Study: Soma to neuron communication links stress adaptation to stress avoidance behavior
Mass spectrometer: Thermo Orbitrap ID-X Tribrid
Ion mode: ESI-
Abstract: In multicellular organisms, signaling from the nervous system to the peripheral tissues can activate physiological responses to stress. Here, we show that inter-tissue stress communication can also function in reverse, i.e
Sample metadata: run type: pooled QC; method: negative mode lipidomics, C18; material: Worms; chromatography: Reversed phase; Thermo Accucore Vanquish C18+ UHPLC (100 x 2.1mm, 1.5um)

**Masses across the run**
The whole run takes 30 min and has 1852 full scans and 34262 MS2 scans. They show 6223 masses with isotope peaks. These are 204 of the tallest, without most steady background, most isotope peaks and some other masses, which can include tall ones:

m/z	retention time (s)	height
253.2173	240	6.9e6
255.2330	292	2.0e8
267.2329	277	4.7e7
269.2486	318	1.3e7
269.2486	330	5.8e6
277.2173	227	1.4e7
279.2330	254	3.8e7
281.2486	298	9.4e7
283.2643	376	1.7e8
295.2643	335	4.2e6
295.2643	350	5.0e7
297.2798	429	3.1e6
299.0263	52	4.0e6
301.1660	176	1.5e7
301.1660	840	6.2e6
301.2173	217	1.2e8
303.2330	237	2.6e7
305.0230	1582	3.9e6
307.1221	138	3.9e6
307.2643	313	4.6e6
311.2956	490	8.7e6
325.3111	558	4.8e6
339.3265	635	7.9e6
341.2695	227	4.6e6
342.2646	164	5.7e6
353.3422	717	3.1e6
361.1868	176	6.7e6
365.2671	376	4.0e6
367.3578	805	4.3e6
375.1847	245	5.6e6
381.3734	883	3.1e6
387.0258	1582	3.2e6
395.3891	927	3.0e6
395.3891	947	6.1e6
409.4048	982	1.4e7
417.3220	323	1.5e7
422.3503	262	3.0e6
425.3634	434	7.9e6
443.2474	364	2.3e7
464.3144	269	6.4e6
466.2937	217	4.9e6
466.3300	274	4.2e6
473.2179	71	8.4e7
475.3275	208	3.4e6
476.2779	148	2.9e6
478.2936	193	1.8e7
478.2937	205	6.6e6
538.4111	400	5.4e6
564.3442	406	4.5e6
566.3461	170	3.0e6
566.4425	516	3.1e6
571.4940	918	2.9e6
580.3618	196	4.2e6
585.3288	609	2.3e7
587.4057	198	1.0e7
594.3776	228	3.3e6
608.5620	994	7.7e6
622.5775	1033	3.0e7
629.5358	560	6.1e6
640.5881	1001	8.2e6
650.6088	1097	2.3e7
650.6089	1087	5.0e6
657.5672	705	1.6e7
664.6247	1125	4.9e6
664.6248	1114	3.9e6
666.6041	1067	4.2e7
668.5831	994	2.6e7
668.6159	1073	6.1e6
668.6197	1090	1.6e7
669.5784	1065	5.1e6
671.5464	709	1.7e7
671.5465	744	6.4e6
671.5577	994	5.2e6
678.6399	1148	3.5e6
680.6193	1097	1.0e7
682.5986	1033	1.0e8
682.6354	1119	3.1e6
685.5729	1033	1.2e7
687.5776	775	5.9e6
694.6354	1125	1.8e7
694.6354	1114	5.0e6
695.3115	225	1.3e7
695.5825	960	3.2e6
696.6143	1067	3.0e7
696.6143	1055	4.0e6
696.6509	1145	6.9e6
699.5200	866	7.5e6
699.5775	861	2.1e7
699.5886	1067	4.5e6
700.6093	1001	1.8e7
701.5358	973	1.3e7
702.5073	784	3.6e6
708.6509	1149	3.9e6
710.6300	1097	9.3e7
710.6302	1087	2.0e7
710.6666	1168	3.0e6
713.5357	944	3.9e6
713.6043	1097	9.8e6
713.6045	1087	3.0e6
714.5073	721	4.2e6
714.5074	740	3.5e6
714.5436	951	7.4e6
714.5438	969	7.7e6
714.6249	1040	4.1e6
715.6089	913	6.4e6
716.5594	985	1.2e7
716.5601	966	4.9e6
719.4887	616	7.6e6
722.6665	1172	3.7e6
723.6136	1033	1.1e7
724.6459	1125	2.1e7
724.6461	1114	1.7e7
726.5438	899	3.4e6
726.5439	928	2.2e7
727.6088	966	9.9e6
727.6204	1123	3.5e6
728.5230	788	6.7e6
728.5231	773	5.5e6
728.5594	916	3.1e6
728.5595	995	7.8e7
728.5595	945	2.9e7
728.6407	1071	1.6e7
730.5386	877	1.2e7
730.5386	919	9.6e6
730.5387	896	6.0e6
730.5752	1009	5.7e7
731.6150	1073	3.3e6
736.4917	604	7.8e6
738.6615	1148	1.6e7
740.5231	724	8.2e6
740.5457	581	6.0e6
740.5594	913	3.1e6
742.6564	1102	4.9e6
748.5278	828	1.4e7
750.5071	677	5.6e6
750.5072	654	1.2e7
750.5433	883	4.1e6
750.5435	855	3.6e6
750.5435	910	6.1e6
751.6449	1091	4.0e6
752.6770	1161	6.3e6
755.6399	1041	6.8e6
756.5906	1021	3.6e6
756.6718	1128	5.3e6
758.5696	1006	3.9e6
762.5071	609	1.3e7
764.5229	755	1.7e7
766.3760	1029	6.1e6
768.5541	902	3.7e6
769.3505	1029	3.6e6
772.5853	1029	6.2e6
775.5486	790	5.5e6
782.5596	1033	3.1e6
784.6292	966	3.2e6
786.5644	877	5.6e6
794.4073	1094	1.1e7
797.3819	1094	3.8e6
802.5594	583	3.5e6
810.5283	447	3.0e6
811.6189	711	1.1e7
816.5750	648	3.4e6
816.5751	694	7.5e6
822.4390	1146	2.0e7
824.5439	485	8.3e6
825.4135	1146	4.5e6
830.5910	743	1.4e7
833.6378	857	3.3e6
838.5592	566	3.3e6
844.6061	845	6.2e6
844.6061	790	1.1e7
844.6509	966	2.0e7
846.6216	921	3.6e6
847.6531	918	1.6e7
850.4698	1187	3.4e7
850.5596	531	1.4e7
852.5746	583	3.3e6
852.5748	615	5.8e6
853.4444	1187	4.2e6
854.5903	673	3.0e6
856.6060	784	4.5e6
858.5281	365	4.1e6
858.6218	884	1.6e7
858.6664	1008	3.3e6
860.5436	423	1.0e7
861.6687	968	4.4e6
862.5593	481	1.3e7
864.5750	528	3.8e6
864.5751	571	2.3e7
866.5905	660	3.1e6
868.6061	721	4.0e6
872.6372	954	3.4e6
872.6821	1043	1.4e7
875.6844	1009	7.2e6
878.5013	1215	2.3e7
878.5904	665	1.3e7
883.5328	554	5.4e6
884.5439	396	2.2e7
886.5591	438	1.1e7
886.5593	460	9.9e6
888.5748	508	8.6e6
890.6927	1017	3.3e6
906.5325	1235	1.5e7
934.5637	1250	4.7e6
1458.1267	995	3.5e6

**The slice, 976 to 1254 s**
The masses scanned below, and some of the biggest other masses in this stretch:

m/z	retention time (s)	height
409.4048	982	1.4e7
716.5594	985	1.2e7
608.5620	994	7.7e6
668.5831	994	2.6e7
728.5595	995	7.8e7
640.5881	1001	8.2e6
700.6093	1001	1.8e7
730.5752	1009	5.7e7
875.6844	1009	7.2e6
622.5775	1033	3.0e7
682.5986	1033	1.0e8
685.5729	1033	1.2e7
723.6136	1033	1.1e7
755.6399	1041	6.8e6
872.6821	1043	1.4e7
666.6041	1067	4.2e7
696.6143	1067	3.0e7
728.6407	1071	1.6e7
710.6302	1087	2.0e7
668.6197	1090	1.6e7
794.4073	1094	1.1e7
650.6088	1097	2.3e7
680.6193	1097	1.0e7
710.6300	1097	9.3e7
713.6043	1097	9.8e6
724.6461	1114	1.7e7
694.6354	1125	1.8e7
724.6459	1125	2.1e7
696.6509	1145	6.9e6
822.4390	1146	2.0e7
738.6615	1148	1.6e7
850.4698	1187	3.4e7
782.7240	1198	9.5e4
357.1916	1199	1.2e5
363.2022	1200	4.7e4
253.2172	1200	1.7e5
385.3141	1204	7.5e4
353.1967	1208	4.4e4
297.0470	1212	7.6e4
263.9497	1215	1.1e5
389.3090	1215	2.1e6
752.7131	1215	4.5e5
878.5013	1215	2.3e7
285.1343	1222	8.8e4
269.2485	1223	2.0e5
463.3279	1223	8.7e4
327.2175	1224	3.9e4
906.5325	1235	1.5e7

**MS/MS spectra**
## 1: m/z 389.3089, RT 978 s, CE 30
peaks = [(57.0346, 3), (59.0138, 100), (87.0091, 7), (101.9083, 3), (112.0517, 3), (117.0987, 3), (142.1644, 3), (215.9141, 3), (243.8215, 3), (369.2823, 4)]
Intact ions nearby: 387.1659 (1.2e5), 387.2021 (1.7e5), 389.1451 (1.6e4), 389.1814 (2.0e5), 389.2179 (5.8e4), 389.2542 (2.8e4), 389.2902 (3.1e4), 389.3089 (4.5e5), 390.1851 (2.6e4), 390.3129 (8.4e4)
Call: Tentative formulas, best first: C22H45O3S-, score 0.72. Top candidate: [M-H]- of C22H46O3S. If C22H45O3S-: fragments: 87.0091 C3H3O3-, 59.0138 C2H3O2-.

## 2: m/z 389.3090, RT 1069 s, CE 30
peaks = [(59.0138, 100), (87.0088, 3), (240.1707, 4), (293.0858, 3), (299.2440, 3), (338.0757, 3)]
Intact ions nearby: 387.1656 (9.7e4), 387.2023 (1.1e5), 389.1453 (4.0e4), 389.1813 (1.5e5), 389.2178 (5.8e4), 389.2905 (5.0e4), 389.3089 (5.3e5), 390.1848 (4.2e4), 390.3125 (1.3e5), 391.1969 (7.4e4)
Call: Tentative formulas, best first: C22H45O3S-, score 0.45.

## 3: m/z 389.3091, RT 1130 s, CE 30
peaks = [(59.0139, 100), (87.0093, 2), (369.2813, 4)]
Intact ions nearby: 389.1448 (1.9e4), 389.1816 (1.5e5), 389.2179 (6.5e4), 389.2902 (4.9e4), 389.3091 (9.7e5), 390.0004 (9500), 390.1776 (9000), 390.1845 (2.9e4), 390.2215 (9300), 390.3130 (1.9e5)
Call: Tentative composition C22H45O3S-. A better scan would help confirm this.
Peak assignments:
  59.0139 C2H3O2-

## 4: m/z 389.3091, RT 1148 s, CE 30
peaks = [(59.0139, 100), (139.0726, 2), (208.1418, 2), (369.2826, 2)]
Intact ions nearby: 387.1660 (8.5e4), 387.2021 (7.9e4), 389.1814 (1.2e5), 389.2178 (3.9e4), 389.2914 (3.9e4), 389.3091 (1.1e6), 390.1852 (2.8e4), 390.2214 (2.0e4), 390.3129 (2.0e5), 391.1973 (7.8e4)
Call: Tentative formulas, best first: C22H45O3S-, score 0.60. Top candidate: [M-H]- of C22H46O3S.

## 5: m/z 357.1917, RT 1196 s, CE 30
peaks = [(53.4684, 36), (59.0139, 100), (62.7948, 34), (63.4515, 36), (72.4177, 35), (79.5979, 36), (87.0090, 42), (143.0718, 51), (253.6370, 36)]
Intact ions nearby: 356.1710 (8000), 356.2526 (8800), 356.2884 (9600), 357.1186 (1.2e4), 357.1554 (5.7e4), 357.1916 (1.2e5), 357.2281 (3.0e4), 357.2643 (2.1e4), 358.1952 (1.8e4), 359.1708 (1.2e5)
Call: The ion is C18H29O7-. Much of the strong signal is not assigned to this ion. The spectrum may be mixed.

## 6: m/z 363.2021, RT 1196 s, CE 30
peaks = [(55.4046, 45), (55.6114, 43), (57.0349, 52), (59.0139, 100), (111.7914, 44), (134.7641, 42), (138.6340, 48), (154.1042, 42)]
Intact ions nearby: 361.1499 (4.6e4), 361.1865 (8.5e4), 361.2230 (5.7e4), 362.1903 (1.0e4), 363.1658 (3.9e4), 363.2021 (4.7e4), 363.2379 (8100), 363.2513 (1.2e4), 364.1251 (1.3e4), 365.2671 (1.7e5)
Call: Tentative composition C17H31O8-. Much of the strong signal is not assigned to this ion. The spectrum may be mixed.

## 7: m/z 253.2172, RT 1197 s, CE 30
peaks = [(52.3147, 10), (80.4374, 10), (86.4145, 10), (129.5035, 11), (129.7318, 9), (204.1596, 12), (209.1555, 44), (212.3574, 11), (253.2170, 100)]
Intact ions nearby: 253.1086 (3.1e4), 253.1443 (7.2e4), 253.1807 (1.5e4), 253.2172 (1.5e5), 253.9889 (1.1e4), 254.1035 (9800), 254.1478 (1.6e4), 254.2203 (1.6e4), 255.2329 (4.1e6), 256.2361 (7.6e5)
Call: The ion is C16H29O2-. A better scan would help confirm this.

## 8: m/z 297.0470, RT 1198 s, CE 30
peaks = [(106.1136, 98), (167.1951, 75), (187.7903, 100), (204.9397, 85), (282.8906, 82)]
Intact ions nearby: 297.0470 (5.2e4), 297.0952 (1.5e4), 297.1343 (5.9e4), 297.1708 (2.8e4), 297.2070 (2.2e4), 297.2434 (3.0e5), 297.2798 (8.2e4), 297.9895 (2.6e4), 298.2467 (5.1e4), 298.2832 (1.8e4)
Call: Likely inorganic or metal-containing ion. The spectrum may be mixed.

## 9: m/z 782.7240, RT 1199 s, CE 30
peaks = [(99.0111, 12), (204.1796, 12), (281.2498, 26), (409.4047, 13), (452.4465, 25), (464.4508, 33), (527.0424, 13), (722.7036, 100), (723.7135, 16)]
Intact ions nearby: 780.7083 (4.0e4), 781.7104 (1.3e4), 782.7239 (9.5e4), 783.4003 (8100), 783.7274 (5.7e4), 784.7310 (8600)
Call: [M+CH3COO]- of Cer 46:0;O3, C46H93NO4.
Peak assignments:
  722.7036 C46H92NO4- loss of C2H4O2
  452.4465 C29H58NO2-
  409.4047 C27H53O2-

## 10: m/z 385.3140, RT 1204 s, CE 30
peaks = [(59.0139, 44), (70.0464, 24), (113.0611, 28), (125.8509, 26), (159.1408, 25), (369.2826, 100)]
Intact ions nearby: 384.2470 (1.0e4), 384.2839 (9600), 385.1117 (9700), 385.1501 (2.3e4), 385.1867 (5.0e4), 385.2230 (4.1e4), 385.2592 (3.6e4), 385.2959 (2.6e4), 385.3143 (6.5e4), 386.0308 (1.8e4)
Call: Tentative formulas, best first: C23H45O2S-, score 0.31. The spectrum may be mixed.

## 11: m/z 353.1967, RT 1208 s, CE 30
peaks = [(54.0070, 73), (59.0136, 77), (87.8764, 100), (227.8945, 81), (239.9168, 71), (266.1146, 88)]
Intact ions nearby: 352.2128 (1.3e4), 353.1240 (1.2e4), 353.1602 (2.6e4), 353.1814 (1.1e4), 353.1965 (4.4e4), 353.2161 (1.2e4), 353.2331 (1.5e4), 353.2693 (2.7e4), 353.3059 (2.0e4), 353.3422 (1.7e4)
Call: Tentative composition C19H29O6-. A better scan would help confirm this. Much of the strong signal is not assigned to this ion. The spectrum may be mixed.

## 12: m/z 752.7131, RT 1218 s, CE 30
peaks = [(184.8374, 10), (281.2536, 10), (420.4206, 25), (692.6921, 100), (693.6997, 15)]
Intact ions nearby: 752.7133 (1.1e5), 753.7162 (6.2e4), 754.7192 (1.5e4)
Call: Likely formula C45H91NO3 ([M+CH3COO]-, ion C47H94NO5-). Class: Sphingolipids.
Peak assignments:
  692.6921 C45H90NO3- loss of C2H4O2
  420.4206 C28H54NO-

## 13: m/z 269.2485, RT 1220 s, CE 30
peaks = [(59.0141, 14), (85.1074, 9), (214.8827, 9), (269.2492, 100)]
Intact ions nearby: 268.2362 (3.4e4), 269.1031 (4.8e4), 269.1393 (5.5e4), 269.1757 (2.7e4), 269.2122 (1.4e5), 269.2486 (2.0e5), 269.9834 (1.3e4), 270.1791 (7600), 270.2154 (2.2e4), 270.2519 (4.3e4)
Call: The ion is C17H33O2-. A better scan would help confirm this. The spectrum may be mixed.

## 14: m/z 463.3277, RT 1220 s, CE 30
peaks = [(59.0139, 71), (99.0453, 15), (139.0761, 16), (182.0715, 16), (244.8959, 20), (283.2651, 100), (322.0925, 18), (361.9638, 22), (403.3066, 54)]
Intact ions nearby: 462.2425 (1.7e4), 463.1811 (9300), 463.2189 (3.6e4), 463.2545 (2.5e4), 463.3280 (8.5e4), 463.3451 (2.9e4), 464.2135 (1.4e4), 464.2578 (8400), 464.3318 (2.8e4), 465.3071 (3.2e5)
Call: The ion is C24H47O8-. This ion alone may not settle the call.
Peak assignments:
  403.3066 C22H43O6- loss of C2H4O2
  283.2651 C18H35O2-
  139.0761 C8H11O2-
  99.0453 C5H7O2-
  59.0139 C2H3O2-

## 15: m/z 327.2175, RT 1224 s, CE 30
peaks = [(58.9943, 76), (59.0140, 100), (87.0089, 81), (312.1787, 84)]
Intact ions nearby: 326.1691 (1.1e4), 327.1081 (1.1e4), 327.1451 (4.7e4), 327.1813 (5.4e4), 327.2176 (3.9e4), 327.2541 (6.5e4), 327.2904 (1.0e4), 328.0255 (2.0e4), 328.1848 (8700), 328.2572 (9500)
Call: The ion is C18H31O5-.
Peak assignments:
  87.0089 C3H3O3-
  59.0140 C2H3O2-

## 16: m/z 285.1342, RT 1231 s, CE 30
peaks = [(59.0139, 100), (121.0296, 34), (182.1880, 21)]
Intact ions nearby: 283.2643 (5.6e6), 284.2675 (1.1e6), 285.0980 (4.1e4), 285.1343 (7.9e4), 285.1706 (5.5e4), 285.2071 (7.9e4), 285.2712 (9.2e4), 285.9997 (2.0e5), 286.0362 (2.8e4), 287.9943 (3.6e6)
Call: The ion is C14H21O6-.
Peak assignments:
  121.0296 C7H5O2-
  59.0139 C2H3O2-

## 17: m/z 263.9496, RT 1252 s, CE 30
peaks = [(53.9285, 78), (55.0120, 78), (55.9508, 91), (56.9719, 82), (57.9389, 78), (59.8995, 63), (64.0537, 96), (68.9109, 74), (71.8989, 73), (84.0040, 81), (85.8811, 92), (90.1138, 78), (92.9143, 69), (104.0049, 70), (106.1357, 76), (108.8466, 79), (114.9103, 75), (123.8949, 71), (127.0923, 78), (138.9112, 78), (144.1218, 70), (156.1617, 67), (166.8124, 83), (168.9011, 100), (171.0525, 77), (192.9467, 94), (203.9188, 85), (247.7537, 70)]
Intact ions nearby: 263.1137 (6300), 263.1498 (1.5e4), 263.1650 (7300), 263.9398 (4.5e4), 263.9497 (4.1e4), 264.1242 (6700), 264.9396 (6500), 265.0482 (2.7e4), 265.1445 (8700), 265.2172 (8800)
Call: Likely inorganic or metal-containing ion. The spectrum may be mixed.

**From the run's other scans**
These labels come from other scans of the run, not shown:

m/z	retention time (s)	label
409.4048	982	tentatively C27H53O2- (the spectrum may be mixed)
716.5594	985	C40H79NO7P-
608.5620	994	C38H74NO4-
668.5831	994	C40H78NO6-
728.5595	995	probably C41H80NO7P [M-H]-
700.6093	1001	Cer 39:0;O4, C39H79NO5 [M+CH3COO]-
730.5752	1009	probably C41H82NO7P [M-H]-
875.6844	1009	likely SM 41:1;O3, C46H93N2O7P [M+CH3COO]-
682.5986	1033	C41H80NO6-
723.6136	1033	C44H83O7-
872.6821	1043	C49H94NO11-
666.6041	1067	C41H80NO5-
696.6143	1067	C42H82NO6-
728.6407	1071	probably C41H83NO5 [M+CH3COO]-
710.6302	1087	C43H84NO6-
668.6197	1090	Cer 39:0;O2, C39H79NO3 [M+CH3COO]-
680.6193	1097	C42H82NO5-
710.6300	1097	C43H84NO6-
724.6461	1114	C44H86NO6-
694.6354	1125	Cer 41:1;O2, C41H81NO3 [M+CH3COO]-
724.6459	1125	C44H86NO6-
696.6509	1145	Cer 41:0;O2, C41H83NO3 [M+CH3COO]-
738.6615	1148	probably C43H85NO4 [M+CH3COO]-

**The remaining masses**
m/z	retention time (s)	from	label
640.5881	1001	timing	probably [M-H]- of the molecule that gives 700.6093 (Cer 39:0;O4)
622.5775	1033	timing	probably [M-H]- of the molecule that gives 682.5986 (C39H77NO4)
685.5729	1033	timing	probably [M+NO3]- of the molecule that gives 682.5986 (C39H77NO4)
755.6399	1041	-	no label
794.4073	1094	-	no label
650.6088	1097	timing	probably [M-H]- of the molecule that gives 710.6300 (C41H81NO4)
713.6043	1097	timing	probably [M+NO3]- of the molecule that gives 710.6300 (C41H81NO4)
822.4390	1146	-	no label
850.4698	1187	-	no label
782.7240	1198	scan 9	Cer 46:0;O3, C46H93NO4 [M+CH3COO]-
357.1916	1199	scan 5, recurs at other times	probably C18H29O7- (the spectrum may be mixed) (perhaps background, or a peak's tail)
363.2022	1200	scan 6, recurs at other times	tentatively C17H31O8- (the spectrum may be mixed) (perhaps background, or a peak's tail)
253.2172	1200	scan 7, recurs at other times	probably C16H29O2- (perhaps background, or a peak's tail)
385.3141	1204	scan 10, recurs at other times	no label (perhaps background, or a peak's tail)
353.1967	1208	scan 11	tentatively C19H29O6- (the spectrum may be mixed)
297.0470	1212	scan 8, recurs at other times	probably an inorganic or metal-containing ion (perhaps background, or a peak's tail)
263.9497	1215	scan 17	probably an inorganic or metal-containing ion
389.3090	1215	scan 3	tentatively C22H45O3S-
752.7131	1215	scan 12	probably C45H91NO3 [M+CH3COO]-
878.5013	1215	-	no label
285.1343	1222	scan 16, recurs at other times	C14H21O6- (perhaps background, or a peak's tail)
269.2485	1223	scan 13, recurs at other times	probably C17H33O2- (the spectrum may be mixed) (perhaps background, or a peak's tail)
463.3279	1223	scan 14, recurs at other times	probably C24H47O8- (perhaps background, or a peak's tail)
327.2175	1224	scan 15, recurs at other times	C18H31O5- (perhaps background, or a peak's tail)
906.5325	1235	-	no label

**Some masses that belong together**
- At 1001 s, 2 masses probably come from one molecule, Cer 39:0;O4 (C39H79NO5): 700.6093 [M+CH3COO]- and 640.5881 [M-H]-.
- At 1033 s, 3 masses probably come from one molecule, C39H77NO4: 682.5986 [M+CH3COO]-, 622.5775 [M-H]- and 685.5729 [M+NO3]-.
- At 1097 s, 3 masses probably come from one molecule, C41H81NO4: 710.6300 [M+CH3COO]-, 650.6088 [M-H]- and 713.6043 [M+NO3]-.